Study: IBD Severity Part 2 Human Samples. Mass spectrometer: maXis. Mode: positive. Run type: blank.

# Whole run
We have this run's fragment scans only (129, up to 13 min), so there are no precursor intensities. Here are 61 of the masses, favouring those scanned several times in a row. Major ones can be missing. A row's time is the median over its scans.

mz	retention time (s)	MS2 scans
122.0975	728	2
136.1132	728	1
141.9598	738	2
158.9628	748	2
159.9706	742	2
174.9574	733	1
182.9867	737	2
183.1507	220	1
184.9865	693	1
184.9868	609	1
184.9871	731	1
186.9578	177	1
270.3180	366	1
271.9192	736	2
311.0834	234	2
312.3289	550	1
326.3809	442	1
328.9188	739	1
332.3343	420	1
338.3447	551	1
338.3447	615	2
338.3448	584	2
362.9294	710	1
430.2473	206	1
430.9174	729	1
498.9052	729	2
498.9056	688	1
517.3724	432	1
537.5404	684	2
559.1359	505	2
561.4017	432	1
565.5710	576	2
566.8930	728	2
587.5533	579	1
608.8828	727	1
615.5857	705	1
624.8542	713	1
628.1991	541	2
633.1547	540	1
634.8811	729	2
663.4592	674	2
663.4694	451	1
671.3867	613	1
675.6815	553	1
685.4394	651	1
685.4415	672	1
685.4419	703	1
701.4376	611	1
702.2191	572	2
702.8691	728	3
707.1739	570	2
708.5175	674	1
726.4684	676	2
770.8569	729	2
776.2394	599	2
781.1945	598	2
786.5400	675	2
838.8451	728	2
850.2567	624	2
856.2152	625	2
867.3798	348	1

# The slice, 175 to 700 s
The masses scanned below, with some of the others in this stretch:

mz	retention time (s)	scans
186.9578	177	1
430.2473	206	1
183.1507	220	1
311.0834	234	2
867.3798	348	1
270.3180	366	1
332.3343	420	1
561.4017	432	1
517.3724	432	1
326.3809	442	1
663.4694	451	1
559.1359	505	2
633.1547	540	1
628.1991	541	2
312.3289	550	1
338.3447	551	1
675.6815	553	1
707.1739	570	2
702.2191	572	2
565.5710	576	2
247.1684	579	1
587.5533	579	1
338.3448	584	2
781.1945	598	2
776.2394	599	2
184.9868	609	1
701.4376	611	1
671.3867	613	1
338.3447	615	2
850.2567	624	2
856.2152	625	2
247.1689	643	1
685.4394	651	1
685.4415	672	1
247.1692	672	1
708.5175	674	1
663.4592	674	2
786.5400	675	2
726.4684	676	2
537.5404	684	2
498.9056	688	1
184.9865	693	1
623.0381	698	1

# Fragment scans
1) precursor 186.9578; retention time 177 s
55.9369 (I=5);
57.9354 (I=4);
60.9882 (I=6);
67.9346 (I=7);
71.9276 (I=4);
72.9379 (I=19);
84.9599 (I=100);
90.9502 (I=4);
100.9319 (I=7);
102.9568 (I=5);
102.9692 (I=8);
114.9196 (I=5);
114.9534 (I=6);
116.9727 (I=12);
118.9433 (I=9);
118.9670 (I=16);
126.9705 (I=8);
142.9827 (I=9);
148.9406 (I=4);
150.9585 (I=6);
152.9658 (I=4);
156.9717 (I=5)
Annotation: Reads as inorganic or metal-containing ion.

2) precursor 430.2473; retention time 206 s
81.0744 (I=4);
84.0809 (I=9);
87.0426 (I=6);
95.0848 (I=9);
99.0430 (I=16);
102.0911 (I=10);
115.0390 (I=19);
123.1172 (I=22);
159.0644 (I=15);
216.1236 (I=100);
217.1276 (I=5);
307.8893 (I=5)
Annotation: [M+H]+ of C21H35NO8; best candidate, uncertain: COC(=O)CCC(=O)OCCN1C(C)(C)CC(OC(=O)CCC(=O)OC)CC1(C)C. A better scan would help confirm this.
Peak assignments: 216.1236 C10H18NO4+ | 159.0644 C7H11O4+ | 123.1172 C9H15+ | 115.0390 C5H7O3+ | 102.0911 C5H12NO+ | 99.0430 C5H7O2+ | 95.0848 C7H11+ | 87.0426 C4H7O2+ | 84.0809 C5H10N+
Possible structures for C21H35NO8 [M+H]+ (probability): COC(=O)CCC(=O)OCCN1C(C)(C)CC(OC(=O)CCC(=O)OC)CC1(C)C (0.69) | other (0.31)

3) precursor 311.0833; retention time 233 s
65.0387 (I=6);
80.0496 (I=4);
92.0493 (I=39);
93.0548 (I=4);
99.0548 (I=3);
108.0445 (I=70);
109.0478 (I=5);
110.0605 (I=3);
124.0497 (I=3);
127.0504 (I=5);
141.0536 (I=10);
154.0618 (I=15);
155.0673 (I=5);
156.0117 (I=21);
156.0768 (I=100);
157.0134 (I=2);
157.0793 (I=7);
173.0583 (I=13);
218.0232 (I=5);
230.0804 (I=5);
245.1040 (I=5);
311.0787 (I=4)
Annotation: Likely Sulfadimethoxine, COc1cc(NS(=O)(=O)c2ccc(N)cc2)nc(OC)n1 (C12H14N4O4S, [M+H]+). Class: Benzene and substituted derivatives.
Peak assignments: 311.0787 precursor | 245.1040 C12H13N4O2+ (H2O2S lost) | 218.0232 C6H8N3O4S+ from *S(=O)(=O)Nc1cc(OC)nc(OC)n1 | 156.0768 C6H10N3O2+ from *Nc1cc(OC)nc(OC)n1 | 156.0117 C6H6NO2S+ from *S(=O)(=O)c1ccc(N)cc1 | 141.0536 C7H9O3+ | 127.0504 C5H7N2O2+ | 108.0445 C6H6NO+ | 92.0493 C6H6N+ from *c1ccc(N)cc1 | 65.0387 C5H5+
Possible structures for C12H14N4O4S [M+H]+ (probability): Sulfadimethoxine, COc1cc(NS(=O)(=O)c2ccc(N)cc2)nc(OC)n1 (0.77) | sulphamoprine, COc1cc(OC)nc(NS(=O)(=O)c2ccc(N)cc2)n1 (0.09) | Sulfadoxine, COc1ncnc(NS(=O)(=O)c2ccc(N)cc2)c1OC (0.05) | other (0.09)

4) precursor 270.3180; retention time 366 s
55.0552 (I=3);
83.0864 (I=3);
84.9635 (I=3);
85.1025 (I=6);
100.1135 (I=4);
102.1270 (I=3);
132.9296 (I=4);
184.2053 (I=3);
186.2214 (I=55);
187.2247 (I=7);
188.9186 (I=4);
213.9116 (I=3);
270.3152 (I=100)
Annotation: Tentative composition C18H40N+. A better scan would help confirm this.
Peak assignments: 270.3152 precursor | 186.2214 C12H28N+ (C6H12 lost) | 184.2053 C12H26N+ (C6H14 lost) | 102.1270 C6H16N+ | 85.1025 C6H13+ | 83.0864 C6H11+ | 55.0552 C4H7+

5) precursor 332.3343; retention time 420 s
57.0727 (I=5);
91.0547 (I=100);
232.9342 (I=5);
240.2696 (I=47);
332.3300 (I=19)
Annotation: Tentatively Benzyl-dimethyl-tetradecylammonium, CCCCCCCCCCCCCC[N+](C)(C)Cc1ccccc1 or a related isomer (C23H42N, [M]+). Class: Benzene and substituted derivatives.
Peak assignments: 332.3300 precursor | 240.2696 C16H34N+ (C7H8 lost) | 91.0547 C7H7+

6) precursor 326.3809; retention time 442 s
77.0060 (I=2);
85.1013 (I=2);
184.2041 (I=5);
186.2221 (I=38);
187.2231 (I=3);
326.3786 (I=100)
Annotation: Tentatively Didecyl-dimethylammonium, CCCCCCCCCC[N+](C)(C)CCCCCCCCCC or a related isomer (C22H48N, [M]+). A better scan would help confirm this.
Peak assignments: 326.3786 precursor | 186.2221 C12H28N+ | 184.2041 C12H26N+ | 85.1013 C6H13+

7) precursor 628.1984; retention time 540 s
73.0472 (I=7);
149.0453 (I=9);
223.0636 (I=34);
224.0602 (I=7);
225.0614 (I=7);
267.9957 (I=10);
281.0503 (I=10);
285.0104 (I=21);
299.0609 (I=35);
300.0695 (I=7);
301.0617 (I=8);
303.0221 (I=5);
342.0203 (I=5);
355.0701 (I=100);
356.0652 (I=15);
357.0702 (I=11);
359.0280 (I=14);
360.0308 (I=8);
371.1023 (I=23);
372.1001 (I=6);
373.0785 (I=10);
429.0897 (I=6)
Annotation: Reads as siloxane background ion.

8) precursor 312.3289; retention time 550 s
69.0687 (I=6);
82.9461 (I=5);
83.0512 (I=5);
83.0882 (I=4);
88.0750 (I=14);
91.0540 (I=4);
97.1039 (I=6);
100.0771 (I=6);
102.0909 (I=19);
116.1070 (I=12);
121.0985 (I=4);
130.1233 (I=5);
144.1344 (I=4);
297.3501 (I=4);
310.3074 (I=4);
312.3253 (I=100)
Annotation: Ion C20H42NO+, likely [M+H]+ of C20H41NO; structure open.
Peak assignments: 312.3253 precursor | 130.1233 C7H16NO+ | 116.1070 C6H14NO+ | 102.0909 C5H12NO+ | 88.0750 C4H10NO+ | 69.0687 C5H9+
Possible structures for C20H41NO [M+H]+ (probability): Icosanamide, CCCCCCCCCCCCCCCCCCCC(N)=O (0.22) | other (0.78)

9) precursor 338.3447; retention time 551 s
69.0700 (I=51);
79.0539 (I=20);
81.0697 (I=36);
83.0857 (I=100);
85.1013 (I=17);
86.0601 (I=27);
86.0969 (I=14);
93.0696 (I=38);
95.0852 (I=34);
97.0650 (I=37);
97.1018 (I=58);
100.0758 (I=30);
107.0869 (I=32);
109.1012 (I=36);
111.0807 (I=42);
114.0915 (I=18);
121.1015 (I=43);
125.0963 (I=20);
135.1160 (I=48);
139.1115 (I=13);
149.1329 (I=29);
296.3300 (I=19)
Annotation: Probably FA 22:1 amide, C22H43NO, as [M+H]+.
Peak assignments: 296.3300 C20H42N+ (C2H2O lost) | 149.1329 C11H17+ | 139.1115 C9H15O+ | 135.1160 C10H15+ | 125.0963 C8H13O+ | 121.1015 C9H13+ | 114.0915 C6H12NO+ | 111.0807 C7H11O+ | 109.1012 C8H13+ | 107.0869 C8H11+ | 100.0758 C5H10NO+ | 97.1018 C7H13+ | 97.0650 C6H9O+ | 95.0852 C7H11+ | 93.0696 C7H9+ | 86.0969 C5H12N+ | 86.0601 C4H8NO+ | 85.1013 C6H13+ | 83.0857 C6H11+ | 81.0697 C6H9+ | 79.0539 C6H7+ | 69.0700 C5H9+

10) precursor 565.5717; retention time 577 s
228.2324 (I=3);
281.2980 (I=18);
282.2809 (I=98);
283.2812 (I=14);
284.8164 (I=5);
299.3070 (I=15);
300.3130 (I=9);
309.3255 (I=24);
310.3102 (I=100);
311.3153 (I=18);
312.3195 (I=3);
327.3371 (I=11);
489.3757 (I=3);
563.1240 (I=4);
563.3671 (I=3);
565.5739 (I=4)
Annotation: [M+H]+ of C36H72N2O2; probably N-[2-(hexadecanoylamino)ethyl]octadecanamide, CCCCCCCCCCCCCCCCCC(=O)NCCNC(=O)CCCCCCCCCCCCCCC or a near isomer. Class: Fatty Acyls.
Peak assignments: 327.3371 C20H43N2O+ | 310.3102 C20H40NO+ | 309.3255 C20H41N2+ | 299.3070 C18H39N2O+ | 282.2809 C18H36NO+

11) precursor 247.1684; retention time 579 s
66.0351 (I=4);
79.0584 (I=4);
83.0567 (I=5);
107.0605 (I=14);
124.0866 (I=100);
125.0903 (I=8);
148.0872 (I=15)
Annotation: Tentative composition C12H19N6+.
Peak assignments: 148.0872 C8H10N3+ (C4H9N3 lost) | 124.0866 C6H10N3+ | 107.0605 C6H7N2+ | 66.0351 C4H4N+

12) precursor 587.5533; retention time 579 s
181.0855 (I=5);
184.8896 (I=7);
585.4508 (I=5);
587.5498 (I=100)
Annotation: Elutes with scan 10, and the two masses fit one molecule, C36H72N2O2, as [M+H]+ there and [M+Na]+ here. That would make the ion C36H72N2NaO2+.

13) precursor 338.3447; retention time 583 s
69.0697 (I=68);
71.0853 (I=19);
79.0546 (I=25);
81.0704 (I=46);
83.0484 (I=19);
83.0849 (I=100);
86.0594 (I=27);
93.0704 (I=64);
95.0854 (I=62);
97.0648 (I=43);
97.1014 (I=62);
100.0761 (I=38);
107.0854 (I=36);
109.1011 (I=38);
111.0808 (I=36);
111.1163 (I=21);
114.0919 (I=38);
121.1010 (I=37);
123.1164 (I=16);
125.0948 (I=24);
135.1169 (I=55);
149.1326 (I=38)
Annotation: Ion C22H44NO+, likely [M+H]+ of C22H43NO; structure open.
Peak assignments: 149.1326 C11H17+ | 135.1169 C10H15+ | 125.0948 C8H13O+ | 123.1164 C9H15+ | 121.1010 C9H13+ | 114.0919 C6H12NO+ | 111.1163 C8H15+ | 111.0808 C7H11O+ | 109.1011 C8H13+ | 107.0854 C8H11+ | 100.0761 C5H10NO+ | 97.1014 C7H13+ | 97.0648 C6H9O+ | 95.0854 C7H11+ | 93.0704 C7H9+ | 86.0594 C4H8NO+ | 83.0849 C6H11+ | 83.0484 C5H7O+ | 81.0704 C6H9+ | 79.0546 C6H7+ | 71.0853 C5H11+ | 69.0697 C5H9+

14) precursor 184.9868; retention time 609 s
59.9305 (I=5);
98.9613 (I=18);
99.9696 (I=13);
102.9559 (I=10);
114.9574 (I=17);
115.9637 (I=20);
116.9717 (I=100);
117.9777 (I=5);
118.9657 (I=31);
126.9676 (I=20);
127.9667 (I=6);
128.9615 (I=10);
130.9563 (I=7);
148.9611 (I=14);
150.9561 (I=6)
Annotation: Reads as inorganic or metal-containing ion.

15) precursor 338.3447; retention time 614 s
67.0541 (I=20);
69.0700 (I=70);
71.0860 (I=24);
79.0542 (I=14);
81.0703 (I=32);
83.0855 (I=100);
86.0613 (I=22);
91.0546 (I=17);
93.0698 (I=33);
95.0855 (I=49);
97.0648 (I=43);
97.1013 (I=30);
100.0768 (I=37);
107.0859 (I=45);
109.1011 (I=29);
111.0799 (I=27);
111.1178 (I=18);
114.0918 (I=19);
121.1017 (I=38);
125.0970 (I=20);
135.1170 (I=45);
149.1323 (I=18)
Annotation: Ion C22H44NO+, likely [M+H]+ of C22H43NO; structure open. Class: Fatty Acyls.
Peak assignments: 149.1323 C11H17+ | 135.1170 C10H15+ | 125.0970 C8H13O+ | 121.1017 C9H13+ | 114.0918 C6H12NO+ | 111.1178 C8H15+ | 111.0799 C7H11O+ | 109.1011 C8H13+ | 107.0859 C8H11+ | 100.0768 C5H10NO+ | 97.1013 C7H13+ | 97.0648 C6H9O+ | 95.0855 C7H11+ | 93.0698 C7H9+ | 91.0546 C7H7+ | 86.0613 C4H8NO+ | 83.0855 C6H11+ | 81.0703 C6H9+ | 79.0542 C6H7+ | 71.0860 C5H11+ | 69.0700 C5H9+ | 67.0541 C5H7+

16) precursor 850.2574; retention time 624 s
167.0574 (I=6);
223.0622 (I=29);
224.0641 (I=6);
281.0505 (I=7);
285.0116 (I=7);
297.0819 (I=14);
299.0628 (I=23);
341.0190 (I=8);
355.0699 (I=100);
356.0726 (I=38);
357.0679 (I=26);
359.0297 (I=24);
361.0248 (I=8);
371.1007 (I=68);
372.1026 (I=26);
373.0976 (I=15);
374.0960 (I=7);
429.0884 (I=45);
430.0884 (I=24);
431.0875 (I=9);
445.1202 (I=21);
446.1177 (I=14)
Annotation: Reads as siloxane background ion.

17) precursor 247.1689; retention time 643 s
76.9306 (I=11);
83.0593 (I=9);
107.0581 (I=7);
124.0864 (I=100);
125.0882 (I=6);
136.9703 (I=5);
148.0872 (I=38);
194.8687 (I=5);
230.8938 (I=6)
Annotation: Tentative composition C12H19N6+.
Peak assignments: 148.0872 C8H10N3+ (C4H9N3 lost) | 124.0864 C6H10N3+ | 107.0581 C6H7N2+ | 83.0593 C4H7N2+

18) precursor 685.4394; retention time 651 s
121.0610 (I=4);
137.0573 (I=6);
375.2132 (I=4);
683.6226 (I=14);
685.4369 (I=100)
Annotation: Tentative composition C42H63NaO4P+. This ion alone may not settle the call.

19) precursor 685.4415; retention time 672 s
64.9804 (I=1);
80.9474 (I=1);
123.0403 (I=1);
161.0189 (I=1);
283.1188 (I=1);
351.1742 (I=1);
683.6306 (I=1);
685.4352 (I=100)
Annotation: The ion is C42H63NaO4P+. This ion alone may not settle the call.

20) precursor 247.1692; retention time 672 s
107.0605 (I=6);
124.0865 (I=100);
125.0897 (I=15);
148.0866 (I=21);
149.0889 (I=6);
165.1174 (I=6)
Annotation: Tentative composition C12H19N6+.
Peak assignments: 148.0866 C8H10N3+ (C4H9N3 lost) | 124.0865 C6H10N3+ | 107.0605 C6H7N2+

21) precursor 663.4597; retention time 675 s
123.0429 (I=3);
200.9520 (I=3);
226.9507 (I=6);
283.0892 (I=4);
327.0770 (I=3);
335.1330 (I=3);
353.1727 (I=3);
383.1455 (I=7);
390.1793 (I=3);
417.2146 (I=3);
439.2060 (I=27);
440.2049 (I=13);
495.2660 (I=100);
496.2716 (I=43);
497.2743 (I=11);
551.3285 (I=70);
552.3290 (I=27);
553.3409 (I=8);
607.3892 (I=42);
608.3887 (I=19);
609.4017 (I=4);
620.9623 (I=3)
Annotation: Likely Tris(2,4-di-tert-butylphenyl)phosphate, CC(C)(C)c1ccc(OP(=O)(Oc2ccc(C(C)(C)C)cc2C(C)(C)C)Oc2ccc(C(C)(C)C)cc2C(C)(C)C)c(C(C)(C)C)c1 (C42H63O4P, [M+H]+). Class: Organic phosphoric acids and derivatives.
Peak assignments: 607.3892 C38H56O4P+ (C4H8 lost) | 553.3409 C34H50O4P+ | 551.3285 C34H48O4P+ | 495.2660 C30H40O4P+ | 439.2060 C26H32O4P+
Possible structures for C42H63O4P [M+H]+ (probability): Tris(2,4-di-tert-butylphenyl)phosphate, CC(C)(C)c1ccc(OP(=O)(Oc2ccc(C(C)(C)C)cc2C(C)(C)C)Oc2ccc(C(C)(C)C)cc2C(C)(C)C)c(C(C)(C)C)c1 (0.84) | other (0.16)

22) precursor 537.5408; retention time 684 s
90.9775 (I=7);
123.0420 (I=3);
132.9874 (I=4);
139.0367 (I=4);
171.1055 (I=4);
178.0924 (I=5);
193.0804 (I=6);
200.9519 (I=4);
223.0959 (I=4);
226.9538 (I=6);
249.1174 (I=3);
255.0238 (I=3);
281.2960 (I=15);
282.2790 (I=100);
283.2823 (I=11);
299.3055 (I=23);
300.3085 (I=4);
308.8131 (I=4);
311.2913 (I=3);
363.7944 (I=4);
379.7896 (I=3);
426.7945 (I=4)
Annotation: Tentatively N-[2-(hexadecanoylamino)ethyl]hexadecanamide, CCCCCCCCCCCCCCCC(=O)NCCNC(=O)CCCCCCCCCCCCCCC or a related isomer (C34H68N2O2, [M+H]+). Class: Fatty Acyls.
Peak assignments: 299.3055 C18H39N2O+ | 282.2790 C18H36NO+ | 281.2960 C18H37N2+

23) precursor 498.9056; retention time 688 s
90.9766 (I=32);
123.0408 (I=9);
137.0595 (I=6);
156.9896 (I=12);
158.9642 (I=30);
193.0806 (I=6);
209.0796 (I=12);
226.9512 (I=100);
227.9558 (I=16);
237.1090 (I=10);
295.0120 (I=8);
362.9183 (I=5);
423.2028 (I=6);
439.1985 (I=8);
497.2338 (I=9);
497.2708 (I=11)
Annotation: Reads as salt cluster ion.

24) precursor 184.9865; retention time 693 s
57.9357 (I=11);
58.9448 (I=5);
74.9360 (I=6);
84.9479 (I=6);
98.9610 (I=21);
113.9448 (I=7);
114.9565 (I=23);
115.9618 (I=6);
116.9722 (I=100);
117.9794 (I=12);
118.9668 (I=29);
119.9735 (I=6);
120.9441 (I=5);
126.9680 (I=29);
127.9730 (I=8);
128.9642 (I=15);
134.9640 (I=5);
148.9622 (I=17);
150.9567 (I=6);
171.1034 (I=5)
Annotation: Reads as inorganic or metal-containing ion.

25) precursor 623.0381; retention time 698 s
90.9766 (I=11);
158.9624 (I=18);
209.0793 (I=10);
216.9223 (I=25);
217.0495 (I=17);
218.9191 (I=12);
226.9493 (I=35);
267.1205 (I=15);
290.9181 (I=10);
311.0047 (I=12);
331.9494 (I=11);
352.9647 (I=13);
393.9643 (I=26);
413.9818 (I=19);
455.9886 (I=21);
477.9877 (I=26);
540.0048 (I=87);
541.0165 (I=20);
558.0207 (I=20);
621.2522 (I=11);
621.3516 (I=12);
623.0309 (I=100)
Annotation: Reads as inorganic or metal-containing ion. A better scan would help confirm this.

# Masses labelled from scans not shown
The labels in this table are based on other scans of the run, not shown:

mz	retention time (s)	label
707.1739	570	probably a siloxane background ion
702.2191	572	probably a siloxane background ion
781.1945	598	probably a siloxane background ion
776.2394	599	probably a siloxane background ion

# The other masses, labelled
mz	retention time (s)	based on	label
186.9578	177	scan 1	probably an inorganic or metal-containing ion
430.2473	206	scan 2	tentatively COC(=O)CCC(=O)OCCN1C(C)(C)CC(OC(=O)CCC(=O)OC)CC1(C)C, C21H35NO8 [M+H]+, usually a lab contaminant
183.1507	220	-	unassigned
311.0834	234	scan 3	likely Sulfadimethoxine, C12H14N4O4S [M+H]+, often an added standard
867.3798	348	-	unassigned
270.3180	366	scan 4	tentatively C18H40N+
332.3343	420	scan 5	tentatively Benzyl-dimethyl-tetradecylammonium or an isomer, C23H42N [M]+, usually a lab contaminant
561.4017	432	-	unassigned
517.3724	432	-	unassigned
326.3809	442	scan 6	tentatively Didecyl-dimethylammonium or an isomer, C22H48N [M]+, usually a lab contaminant
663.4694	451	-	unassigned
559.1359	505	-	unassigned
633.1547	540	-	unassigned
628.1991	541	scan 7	probably a siloxane background ion
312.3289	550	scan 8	probably C20H41NO [M+H]+
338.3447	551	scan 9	likely FA 22:1 amide, C22H43NO [M+H]+, usually a lab contaminant
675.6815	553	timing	probably [2M+H]+ of the molecule that gives 338.3447 (likely FA 22:1 amide), usually a lab contaminant
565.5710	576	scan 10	likely N-[2-(hexadecanoylamino)ethyl]octadecanamide or an isomer, C36H72N2O2 [M+H]+, usually a lab contaminant
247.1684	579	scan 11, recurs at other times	tentatively C12H19N6+ (perhaps background, or a peak's tail)
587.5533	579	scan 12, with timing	probably [M+Na]+ of the molecule that gives 565.5710 (likely N-[2-(hexadecanoylamino)ethyl]octadecanamide or an isomer), usually a lab contaminant
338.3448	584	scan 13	probably C22H43NO [M+H]+
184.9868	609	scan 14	probably an inorganic or metal-containing ion
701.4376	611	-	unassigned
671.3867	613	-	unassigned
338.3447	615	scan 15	probably C22H43NO [M+H]+
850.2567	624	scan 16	probably a siloxane background ion
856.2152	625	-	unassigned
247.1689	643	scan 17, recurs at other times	tentatively C12H19N6+ (perhaps background, or a peak's tail)
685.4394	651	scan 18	tentatively C42H63NaO4P+
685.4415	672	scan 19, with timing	probably [M+Na]+ of the molecule that gives 663.4592 (likely Tris(2,4-di-tert-butylphenyl)phosphate), usually a lab contaminant
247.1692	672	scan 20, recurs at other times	tentatively C12H19N6+ (perhaps background, or a peak's tail)
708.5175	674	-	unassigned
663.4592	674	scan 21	likely Tris(2,4-di-tert-butylphenyl)phosphate, C42H63O4P [M+H]+, usually a lab contaminant
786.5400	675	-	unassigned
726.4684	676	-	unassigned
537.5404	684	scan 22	tentatively N-[2-(hexadecanoylamino)ethyl]hexadecanamide or an isomer, C34H68N2O2 [M+H]+, usually a lab contaminant
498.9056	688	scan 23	probably a salt cluster ion
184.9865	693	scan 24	probably an inorganic or metal-containing ion
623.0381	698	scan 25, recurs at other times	probably an inorganic or metal-containing ion (perhaps background, or a peak's tail)

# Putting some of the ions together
- At 551 s, 2 masses probably come from one molecule, likely FA 22:1 amide (C22H43NO), usually a lab contaminant: 338.3447 [M+H]+ and 675.6815 [2M+H]+.
- At 576 s, 2 masses probably come from one molecule, likely N-[2-(hexadecanoylamino)ethyl]octadecanamide or an isomer (C36H72N2O2), usually a lab contaminant: 565.5710 [M+H]+ and 587.5533 [M+Na]+.
- At 674 s, 2 masses probably come from one molecule, likely Tris(2,4-di-tert-butylphenyl)phosphate (C42H63O4P), usually a lab contaminant: 663.4592 [M+H]+ and 685.4415 [M+Na]+.